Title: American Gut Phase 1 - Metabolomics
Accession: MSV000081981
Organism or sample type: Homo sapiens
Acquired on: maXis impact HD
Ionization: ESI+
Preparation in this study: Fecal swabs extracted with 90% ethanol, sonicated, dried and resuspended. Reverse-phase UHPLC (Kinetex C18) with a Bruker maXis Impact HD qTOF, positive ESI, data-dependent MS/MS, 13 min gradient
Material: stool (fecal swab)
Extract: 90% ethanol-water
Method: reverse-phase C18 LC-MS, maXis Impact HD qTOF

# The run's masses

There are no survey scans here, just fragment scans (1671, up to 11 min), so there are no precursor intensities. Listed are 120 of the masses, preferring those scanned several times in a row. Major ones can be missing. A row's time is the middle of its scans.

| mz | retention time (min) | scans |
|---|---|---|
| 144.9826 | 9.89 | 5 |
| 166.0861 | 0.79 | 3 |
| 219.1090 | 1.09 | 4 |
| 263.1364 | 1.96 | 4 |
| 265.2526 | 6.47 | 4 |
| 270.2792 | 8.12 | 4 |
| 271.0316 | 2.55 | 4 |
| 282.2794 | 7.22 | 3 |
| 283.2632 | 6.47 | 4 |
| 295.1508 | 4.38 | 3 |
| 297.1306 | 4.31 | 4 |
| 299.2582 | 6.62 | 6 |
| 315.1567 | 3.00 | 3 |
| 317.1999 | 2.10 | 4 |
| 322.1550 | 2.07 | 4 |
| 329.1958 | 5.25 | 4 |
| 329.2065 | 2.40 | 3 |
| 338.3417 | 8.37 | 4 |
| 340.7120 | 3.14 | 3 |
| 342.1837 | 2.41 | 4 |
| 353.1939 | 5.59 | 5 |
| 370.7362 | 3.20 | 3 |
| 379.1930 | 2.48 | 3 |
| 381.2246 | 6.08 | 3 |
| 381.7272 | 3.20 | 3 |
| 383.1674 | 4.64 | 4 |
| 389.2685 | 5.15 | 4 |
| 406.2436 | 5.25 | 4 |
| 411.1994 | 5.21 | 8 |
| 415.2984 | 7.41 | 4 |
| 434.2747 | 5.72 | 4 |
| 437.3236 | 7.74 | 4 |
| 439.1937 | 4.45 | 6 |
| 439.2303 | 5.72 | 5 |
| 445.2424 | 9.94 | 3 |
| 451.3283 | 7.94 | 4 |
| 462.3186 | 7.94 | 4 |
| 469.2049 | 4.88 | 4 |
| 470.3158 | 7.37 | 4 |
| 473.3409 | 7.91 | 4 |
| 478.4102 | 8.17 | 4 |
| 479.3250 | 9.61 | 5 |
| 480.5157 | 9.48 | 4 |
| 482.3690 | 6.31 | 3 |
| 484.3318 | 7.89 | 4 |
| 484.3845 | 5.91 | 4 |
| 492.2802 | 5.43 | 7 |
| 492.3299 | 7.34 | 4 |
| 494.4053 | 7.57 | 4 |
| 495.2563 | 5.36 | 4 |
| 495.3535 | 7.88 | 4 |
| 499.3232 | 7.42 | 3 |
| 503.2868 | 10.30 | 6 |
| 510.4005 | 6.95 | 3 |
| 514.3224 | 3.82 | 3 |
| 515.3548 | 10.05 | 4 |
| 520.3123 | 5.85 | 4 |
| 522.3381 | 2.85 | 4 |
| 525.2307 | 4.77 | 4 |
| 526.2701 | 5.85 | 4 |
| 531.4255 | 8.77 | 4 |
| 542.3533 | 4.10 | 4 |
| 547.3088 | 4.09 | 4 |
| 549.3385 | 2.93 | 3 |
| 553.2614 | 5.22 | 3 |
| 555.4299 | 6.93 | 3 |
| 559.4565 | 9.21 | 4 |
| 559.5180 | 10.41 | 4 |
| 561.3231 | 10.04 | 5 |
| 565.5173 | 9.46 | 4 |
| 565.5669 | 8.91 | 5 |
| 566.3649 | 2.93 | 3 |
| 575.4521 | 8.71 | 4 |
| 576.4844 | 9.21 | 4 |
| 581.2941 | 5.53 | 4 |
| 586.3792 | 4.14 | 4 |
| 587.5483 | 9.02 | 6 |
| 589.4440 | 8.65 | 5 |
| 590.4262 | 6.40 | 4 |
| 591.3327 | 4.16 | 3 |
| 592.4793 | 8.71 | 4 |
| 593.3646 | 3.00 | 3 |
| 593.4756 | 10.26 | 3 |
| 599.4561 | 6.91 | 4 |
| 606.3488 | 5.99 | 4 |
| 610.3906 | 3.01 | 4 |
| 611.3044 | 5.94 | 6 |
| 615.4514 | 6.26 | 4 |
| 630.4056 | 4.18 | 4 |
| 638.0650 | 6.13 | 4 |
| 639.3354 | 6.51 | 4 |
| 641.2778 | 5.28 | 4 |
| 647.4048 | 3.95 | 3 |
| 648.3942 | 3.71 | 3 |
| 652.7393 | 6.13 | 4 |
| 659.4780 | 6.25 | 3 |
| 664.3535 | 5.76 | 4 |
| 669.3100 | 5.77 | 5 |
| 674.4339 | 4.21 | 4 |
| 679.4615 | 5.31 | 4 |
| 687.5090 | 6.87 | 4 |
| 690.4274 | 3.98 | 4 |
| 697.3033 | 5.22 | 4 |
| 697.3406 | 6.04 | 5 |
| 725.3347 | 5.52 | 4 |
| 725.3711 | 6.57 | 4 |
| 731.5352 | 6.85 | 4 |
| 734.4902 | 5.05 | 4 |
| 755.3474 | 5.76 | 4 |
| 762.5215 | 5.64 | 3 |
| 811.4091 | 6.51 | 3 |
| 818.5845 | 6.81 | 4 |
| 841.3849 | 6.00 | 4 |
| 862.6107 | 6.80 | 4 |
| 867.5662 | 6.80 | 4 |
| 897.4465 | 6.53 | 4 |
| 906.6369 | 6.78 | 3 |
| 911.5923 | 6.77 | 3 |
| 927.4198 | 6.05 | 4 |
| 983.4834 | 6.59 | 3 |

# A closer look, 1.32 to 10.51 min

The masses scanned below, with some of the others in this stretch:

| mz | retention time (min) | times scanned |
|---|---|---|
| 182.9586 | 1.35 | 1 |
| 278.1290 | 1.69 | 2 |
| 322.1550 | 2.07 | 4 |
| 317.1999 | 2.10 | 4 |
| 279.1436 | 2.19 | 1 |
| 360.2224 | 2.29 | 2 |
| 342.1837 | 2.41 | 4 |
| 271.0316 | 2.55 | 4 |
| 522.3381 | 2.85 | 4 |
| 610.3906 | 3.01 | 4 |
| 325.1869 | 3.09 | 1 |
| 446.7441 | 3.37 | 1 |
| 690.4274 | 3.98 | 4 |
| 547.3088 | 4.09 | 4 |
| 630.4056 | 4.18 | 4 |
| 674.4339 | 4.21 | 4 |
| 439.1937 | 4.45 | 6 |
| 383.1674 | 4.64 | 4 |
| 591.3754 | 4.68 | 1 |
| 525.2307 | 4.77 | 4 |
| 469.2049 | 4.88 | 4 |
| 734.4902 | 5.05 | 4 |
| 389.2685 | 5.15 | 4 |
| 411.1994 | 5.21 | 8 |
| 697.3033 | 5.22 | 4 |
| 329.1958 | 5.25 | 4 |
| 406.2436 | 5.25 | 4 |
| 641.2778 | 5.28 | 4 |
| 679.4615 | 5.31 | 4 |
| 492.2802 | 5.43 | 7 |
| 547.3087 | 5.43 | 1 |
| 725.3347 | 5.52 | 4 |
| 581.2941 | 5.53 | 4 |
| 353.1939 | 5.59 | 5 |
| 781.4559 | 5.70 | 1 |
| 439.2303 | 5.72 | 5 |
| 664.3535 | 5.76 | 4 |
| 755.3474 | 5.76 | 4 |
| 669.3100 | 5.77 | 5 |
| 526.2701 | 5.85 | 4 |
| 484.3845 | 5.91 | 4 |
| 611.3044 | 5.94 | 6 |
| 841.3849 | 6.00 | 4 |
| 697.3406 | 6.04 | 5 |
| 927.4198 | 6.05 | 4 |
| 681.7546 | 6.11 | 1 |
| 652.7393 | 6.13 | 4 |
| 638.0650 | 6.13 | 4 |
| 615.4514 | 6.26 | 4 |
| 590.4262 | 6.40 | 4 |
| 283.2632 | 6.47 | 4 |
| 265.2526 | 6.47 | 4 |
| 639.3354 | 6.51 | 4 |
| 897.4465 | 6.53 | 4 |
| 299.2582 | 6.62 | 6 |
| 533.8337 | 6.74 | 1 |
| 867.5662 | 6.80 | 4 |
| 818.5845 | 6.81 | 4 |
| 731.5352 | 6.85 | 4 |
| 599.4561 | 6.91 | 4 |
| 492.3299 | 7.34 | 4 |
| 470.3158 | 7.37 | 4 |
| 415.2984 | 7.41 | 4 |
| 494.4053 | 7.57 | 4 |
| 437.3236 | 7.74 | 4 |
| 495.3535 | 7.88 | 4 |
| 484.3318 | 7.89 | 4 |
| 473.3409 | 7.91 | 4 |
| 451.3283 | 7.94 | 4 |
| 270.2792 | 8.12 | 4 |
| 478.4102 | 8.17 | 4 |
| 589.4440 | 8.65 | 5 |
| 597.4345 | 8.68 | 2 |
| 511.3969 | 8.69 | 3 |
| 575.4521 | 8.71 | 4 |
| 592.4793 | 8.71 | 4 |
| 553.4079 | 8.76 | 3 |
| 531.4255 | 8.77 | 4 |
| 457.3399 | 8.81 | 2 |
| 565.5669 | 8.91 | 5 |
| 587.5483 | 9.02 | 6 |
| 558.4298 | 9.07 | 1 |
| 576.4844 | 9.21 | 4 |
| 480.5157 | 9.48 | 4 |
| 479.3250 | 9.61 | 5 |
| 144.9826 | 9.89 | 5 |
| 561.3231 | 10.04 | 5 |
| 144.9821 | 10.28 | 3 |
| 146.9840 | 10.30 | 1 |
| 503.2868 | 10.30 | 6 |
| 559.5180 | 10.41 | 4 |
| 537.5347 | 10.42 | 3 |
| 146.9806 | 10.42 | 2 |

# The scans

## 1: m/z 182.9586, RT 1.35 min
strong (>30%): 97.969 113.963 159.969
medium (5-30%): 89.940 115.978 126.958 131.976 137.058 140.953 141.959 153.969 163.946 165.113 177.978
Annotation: Reads as inorganic or metal-containing ion.

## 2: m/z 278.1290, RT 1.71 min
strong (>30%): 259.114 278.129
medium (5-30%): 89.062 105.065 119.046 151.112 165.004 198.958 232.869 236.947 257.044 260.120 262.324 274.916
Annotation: By mass alone: 151.112 C10H15O+, 105.065 C3H9N2O2+. No confident formula. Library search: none.

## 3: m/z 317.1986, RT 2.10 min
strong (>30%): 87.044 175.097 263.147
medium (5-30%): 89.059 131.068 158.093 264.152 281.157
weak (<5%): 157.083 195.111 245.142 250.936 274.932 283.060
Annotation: By mass alone: 89.059 C4H9O2+, 87.044 C4H7O2+. No confident formula. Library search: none.

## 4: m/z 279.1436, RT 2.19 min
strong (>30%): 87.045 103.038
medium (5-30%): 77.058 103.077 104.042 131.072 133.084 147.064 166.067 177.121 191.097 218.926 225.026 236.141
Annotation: Tentative composition C12H23O7+.

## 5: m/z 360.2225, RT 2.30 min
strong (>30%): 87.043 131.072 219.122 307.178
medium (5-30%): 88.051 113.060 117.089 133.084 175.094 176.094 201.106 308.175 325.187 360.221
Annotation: By mass alone: 113.060 C6H9O2+, 87.043 C4H7O2+. No confident formula. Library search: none.

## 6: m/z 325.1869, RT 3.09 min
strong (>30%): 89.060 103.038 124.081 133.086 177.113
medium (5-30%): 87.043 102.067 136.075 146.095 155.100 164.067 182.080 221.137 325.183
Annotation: By mass alone: 146.095 C10H12N+, 103.038 C4H7O3+, 89.060 C4H9O2+. Often a marker: 89.060 (polyethylene glycol unit); isomers are possible. Tentative formulas, best first: C14H29O8+ 0.14; C15H25N4O4+ 0.10. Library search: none.

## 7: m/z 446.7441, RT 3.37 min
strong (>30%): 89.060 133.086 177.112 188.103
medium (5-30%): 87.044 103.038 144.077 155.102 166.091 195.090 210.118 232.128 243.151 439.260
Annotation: By mass alone: 103.038 C4H7O3+, 89.060 C4H9O2+, 87.044 C4H7O2+. Often a marker: 89.060 (polyethylene glycol unit); isomers are possible. No confident formula. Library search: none.

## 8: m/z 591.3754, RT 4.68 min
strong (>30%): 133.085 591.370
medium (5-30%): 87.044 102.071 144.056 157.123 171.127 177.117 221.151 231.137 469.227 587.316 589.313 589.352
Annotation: By mass alone: 87.044 C4H7O2+. No confident formula. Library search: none.

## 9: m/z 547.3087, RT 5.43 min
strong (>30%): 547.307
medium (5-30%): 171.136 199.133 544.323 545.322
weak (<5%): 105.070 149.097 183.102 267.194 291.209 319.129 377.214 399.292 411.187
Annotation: By mass alone: 149.097 C10H13O+, 105.070 C8H9+. No confident formula. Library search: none.

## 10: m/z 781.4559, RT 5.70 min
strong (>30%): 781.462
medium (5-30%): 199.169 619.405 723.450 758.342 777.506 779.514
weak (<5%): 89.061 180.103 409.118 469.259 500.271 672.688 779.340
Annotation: Mass differences fit C6H10O5 to 619.405. No confident formula. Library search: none.

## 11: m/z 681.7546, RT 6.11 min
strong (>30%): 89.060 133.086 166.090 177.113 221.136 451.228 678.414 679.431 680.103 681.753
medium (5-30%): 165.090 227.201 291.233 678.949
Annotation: By mass alone: 89.060 C4H9O2+. Often a marker: 89.060 (polyethylene glycol unit); isomers are possible. No confident formula. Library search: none.

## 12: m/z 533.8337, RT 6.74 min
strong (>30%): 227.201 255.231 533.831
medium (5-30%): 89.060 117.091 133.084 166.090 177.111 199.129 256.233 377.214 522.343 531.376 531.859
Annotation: By mass alone: 117.091 C6H13O2+, 89.060 C4H9O2+. Often a marker: 89.060 (polyethylene glycol unit); isomers are possible. No confident formula. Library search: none.

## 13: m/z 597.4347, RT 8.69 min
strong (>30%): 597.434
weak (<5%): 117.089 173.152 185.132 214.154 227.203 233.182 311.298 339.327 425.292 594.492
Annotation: Tentative composition C32H62NaO8+. Another ion of the same compound would help confirm this.

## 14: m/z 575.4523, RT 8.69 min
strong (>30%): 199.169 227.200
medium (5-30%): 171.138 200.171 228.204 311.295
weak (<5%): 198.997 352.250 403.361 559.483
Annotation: Tentative composition C32H63O8+. This scan alone may not settle the call.
Ranked candidates for C32H62O8 [M+H]+: CCCCCCCCCCCC(=O)OCCOCCOCCOCCOCCOC(=O)CCCCCCCCC 10%; not listed 90%
Peak assignments: 171.138 = C10H19O2+; 199.169 = C12H23O2+; 227.200 = C14H27O2+; 311.295 = C20H39O2+

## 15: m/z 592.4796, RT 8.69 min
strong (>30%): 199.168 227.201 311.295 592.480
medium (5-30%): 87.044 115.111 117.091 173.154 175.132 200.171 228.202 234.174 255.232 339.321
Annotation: Tentative composition C32H66NO8+. Another ion of the same compound would help confirm this.
Peak assignments: 87.044 = C4H7O2+; 115.111 = C7H15O+; 117.091 = C6H13O2+; 173.154 = C10H21O2+; 175.132 = C9H19O3+; 199.168 = C12H23O2+; 227.201 = C14H27O2+; 255.232 = C16H31O2+; 311.295 = C20H39O2+; 592.480 = C32H66NO8+ precursor

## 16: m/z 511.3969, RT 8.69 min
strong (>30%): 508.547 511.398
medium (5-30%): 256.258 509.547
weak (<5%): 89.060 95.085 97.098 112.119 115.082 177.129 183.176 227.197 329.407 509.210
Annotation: Tentative composition C28H56NaO6+. This scan alone may not settle the call.

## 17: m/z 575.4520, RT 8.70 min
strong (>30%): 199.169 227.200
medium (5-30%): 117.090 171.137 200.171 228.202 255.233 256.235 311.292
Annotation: Likely CCCCCCCCCCCC(=O)OCCOCCOCCOCCOCCOC(=O)CCCCCCCCC or a close isomer (C32H62O8, [M+H]+). Class: Glycerolipids.
Peak assignments: 117.090 = C6H13O2+; 171.137 = C10H19O2+; 199.169 = C12H23O2+; 227.200 = C14H27O2+; 311.292 = C20H39O2+

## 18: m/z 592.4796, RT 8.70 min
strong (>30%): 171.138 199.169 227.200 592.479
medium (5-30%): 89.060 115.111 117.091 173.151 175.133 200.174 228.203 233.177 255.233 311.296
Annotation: Elutes with scan 17, and the two masses fit one molecule, C32H62O8, as [M+H]+ there and [M+NH4]+ here. The ion is then C32H66NO8+.
Peak assignments: 115.111 = C7H15O+; 117.091 = C6H13O2+; 171.138 = C10H19O2+; 175.133 = C9H19O3+; 199.169 = C12H23O2+; 227.200 = C14H27O2+; 592.479 = C32H66NO8+ precursor

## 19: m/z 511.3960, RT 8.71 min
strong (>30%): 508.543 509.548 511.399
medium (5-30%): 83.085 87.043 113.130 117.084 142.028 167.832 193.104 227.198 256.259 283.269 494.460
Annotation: Tentative composition C28H56NaO6+. This scan alone may not settle the call. Much of the strong signal is not assigned to this ion.

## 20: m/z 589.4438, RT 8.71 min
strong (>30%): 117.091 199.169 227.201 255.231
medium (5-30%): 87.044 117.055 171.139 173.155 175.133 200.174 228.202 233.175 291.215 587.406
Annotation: Tentative composition C36H61O6+. This scan alone may not settle the call.
Peak assignments: 87.044 = C4H7O2+; 117.055 = C5H9O3+; 117.091 = C6H13O2+; 175.133 = C9H19O3+; 199.169 = C12H23O2+; 227.201 = C14H27O2+; 233.175 = C12H25O4+; 255.231 = C16H31O2+; 291.215 = C15H31O5+

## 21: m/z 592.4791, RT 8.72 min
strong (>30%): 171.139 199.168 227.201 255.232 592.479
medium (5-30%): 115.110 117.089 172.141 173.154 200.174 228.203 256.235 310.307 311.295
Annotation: Comes out with scan 17, and together they fit one molecule, C32H62O8, as [M+H]+ there and [M+NH4]+ here. So this ion is probably C32H66NO8+.
Peak assignments: 173.154 = C10H21O2+; 199.168 = C12H23O2+; 227.201 = C14H27O2+; 255.232 = C16H31O2+; 311.295 = C20H39O2+; 592.479 = C32H66NO8+ precursor

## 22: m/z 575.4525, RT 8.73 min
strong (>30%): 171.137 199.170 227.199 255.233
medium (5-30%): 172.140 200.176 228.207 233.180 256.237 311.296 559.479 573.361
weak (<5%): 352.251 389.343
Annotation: Tentative composition C32H63O8+.
Ranked candidates for C32H62O8 [M+H]+: CCCCCCCCCCCCCC(=O)OCCOCCOCCOCCOCCOC(=O)CCCCCCC (in silico) 16%; not listed 84%
Peak assignments: 171.137 = C10H19O2+; 199.170 = C12H23O2+; 255.233 = C16H31O2+; 311.296 = C20H39O2+

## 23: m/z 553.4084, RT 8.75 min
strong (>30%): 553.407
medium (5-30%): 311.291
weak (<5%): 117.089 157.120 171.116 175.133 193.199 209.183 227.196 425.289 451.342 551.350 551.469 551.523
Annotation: Tentative composition C30H58NaO7+. This scan alone may not settle the call.

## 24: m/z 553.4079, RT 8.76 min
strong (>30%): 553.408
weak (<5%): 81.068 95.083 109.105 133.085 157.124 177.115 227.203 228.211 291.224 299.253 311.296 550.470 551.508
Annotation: Tentative composition C30H58NaO7+. This scan alone may not settle the call.

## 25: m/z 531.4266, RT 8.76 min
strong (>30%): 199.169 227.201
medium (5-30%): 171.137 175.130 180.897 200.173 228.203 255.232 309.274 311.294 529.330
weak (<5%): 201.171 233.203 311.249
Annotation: Composition C30H59O7+; not identified further. This scan alone may not settle the call.
Ranked candidates for C30H58O7 [M+H]+: CCCCCCCCC(=O)OCC(C)OCC(C)OCC(C)OCC(C)OC(=O)CCCCCCCC 7%; CC(C)CCCCCC(=O)OCC(C)OCC(C)OCC(C)OCC(C)OC(=O)CCCCCC(C)C 4%; not listed 89%
Peak assignments: 171.137 = C10H19O2+; 199.169 = C12H23O2+; 227.201 = C14H27O2+; 255.232 = C16H31O2+; 311.294 = C20H39O2+

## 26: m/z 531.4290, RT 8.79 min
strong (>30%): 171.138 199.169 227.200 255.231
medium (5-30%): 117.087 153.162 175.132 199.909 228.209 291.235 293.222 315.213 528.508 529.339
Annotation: Tentative composition C30H59O7+. This scan alone may not settle the call.
Peak assignments: 171.138 = C10H19O2+; 175.132 = C9H19O3+; 199.169 = C12H23O2+; 227.200 = C14H27O2+; 255.231 = C16H31O2+

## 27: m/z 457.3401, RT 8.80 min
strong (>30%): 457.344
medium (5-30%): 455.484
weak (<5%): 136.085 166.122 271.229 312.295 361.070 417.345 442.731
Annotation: Tentative composition C28H45N2O3+. This scan alone may not settle the call.

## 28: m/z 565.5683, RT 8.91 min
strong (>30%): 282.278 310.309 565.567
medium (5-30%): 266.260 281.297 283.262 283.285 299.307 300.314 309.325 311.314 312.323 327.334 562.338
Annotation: Tentative composition C36H73N2O2+.
Ranked candidates for C36H72N2O2 [M+H]+: N-[2-(hexadecanoylamino)ethyl]octadecanamide, CCCCCCCCCCCCCCCCCC(=O)NCCNC(=O)CCCCCCCCCCCCCCC 18%; N-[4-(hexadecanoylamino)butyl]hexadecanamide, CCCCCCCCCCCCCCCC(=O)NCCCCNC(=O)CCCCCCCCCCCCCCC 8%; not listed 74%
Peak assignments: 282.278 = C18H36NO+; 283.262 = C18H35O2+; 309.325 = C20H41N2+; 310.309 = C20H40NO+; 327.334 = C20H43N2O+; 565.567 = C36H73N2O2+ precursor

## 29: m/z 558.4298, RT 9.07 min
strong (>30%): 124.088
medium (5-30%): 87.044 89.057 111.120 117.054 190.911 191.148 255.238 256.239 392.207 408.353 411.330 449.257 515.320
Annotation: By mass alone: 117.054 C5H9O3+, 87.044 C4H7O2+. No confident formula. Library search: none.

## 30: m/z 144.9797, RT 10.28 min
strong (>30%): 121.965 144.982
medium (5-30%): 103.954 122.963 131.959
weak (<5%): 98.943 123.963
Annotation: Reads as inorganic or metal-containing ion.

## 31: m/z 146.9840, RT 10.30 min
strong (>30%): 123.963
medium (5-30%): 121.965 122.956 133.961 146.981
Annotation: Reads as inorganic or metal-containing ion. This scan alone may not settle the call.

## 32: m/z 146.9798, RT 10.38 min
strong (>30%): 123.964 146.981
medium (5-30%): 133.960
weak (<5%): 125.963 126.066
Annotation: Reads as inorganic or metal-containing ion.

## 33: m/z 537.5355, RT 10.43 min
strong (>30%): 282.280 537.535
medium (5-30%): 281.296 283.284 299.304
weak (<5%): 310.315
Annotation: Composition C34H69N2O2+; not identified further. This scan alone may not settle the call.

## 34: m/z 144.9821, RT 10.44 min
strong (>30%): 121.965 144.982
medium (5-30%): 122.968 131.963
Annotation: Reads as inorganic or metal-containing ion.

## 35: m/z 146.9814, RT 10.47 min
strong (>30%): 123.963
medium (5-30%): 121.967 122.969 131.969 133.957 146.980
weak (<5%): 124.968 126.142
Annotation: Reads as inorganic or metal-containing ion.

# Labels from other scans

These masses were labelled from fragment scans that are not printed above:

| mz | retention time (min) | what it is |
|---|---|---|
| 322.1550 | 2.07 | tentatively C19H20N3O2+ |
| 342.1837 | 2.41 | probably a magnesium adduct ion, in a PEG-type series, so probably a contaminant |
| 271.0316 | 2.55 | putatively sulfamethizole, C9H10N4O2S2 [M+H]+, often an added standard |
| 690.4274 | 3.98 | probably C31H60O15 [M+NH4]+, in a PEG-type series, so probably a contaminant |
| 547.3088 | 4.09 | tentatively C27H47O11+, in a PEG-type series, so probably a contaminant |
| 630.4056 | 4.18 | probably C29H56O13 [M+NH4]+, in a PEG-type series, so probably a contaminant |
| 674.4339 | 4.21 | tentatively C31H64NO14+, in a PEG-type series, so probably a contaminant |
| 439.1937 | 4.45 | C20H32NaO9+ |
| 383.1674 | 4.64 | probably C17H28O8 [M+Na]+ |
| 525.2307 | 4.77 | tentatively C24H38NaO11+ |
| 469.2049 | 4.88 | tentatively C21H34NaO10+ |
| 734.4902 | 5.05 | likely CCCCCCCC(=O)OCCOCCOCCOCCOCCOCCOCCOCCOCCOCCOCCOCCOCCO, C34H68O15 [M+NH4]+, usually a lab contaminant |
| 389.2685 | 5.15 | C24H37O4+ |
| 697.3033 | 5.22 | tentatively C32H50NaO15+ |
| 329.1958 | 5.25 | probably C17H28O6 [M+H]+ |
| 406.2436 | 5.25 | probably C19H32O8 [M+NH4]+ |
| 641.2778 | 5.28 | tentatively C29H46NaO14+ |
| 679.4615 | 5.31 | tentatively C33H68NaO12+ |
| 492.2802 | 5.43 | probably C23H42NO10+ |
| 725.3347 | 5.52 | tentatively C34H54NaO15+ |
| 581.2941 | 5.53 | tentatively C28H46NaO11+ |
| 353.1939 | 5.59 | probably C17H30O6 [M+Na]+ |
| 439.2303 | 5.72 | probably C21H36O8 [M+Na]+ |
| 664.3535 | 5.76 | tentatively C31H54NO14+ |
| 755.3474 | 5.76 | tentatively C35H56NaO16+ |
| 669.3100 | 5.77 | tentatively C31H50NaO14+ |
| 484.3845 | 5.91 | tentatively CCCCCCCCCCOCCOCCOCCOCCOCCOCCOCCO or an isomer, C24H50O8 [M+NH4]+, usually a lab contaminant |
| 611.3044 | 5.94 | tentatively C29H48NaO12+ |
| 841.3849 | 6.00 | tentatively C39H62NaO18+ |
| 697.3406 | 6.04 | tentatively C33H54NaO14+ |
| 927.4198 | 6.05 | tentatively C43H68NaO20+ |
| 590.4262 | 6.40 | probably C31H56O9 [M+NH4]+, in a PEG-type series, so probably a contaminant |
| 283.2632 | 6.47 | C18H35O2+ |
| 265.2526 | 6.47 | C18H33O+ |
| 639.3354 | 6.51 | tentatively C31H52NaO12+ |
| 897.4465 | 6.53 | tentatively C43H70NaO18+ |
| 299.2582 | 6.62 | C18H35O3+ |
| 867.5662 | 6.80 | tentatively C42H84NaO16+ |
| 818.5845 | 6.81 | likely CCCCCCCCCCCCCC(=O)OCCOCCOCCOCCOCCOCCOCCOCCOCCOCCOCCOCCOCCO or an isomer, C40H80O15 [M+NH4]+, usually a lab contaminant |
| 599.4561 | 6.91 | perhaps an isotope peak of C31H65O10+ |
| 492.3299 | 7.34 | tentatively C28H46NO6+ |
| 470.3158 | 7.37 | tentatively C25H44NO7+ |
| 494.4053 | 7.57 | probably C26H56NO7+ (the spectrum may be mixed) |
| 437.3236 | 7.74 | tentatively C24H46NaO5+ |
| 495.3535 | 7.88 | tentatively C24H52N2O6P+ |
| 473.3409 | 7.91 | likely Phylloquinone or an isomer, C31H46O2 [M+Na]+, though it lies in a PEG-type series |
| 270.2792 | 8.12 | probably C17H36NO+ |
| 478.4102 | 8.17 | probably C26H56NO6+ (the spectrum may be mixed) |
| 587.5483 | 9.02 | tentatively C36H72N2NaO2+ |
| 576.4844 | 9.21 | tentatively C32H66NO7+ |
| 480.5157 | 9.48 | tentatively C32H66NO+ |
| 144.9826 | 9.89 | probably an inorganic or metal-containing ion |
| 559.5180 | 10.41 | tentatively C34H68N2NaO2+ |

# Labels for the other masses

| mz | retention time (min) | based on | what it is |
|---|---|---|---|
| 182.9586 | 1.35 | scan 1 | probably an inorganic or metal-containing ion |
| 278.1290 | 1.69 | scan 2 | no label |
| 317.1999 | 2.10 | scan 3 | no label |
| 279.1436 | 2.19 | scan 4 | tentatively C12H23O7+ |
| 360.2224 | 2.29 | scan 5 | no label |
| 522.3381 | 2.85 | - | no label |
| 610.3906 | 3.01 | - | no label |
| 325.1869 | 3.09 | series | probably a PEG-type polymer or detergent, one of a series 44.026 Da apart in neutral mass |
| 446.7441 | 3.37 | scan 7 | no label |
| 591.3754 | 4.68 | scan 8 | no label |
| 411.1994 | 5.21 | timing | probably [M+Na]+ of the molecule that gives 406.2436 (C19H32O8) |
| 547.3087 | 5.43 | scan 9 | no label |
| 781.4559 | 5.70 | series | probably a PEG-type polymer or detergent, one of a series 44.026 Da apart in neutral mass |
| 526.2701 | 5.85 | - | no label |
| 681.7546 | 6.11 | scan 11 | no label |
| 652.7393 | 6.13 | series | probably a PEG-type polymer or detergent, one of a series 44.026 Da apart in neutral mass |
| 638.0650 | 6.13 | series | probably a PEG-type polymer or detergent, one of a series 44.026 Da apart in neutral mass |
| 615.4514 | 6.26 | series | probably a PEG-type polymer or detergent, one of a series 44.026 Da apart in neutral mass |
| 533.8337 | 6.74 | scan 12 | no label |
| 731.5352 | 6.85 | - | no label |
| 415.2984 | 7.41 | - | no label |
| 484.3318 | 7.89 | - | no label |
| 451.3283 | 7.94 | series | probably a PEG-type polymer or detergent, one of a series 44.026 Da apart in neutral mass |
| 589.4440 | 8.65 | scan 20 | tentatively C36H61O6+ |
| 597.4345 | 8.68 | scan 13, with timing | probably [M+Na]+ of the molecule that gives 575.4521 (C32H62O8), usually a lab contaminant |
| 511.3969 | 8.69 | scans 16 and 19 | tentatively C28H56NaO6+ |
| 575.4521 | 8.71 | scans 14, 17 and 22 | likely CCCCCCCCCCCC(=O)OCCOCCOCCOCCOCCOC(=O)CCCCCCCCC or an isomer, C32H62O8 [M+H]+, usually a lab contaminant |
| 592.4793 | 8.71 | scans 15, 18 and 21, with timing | probably [M+NH4]+ of the molecule that gives 575.4521 (C32H62O8), usually a lab contaminant |
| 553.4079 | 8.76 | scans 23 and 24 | tentatively C30H58NaO7+ |
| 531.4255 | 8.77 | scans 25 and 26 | probably C30H59O7+ |
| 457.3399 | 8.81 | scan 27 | tentatively C28H45N2O3+ |
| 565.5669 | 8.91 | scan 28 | tentatively C36H73N2O2+ |
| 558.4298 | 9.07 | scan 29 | no label |
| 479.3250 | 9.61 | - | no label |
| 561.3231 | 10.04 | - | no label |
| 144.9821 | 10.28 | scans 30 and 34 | probably an inorganic or metal-containing ion |
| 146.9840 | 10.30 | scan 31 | probably an inorganic or metal-containing ion |
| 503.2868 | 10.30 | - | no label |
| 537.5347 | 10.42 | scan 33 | probably C34H69N2O2+ |
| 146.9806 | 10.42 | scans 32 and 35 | probably an inorganic or metal-containing ion |

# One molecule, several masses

- At 5.25 min, 2 masses probably come from one molecule, C19H32O8: 406.2436 [M+NH4]+ and 411.1994 [M+Na]+.
- At 8.71 min, 3 masses probably come from one molecule, likely CCCCCCCCCCCC(=O)OCCOCCOCCOCCOCCOC(=O)CCCCCCCCC or an isomer (C32H62O8), usually a lab contaminant: 575.4521 [M+H]+, 597.4345 [M+Na]+ and 592.4793 [M+NH4]+.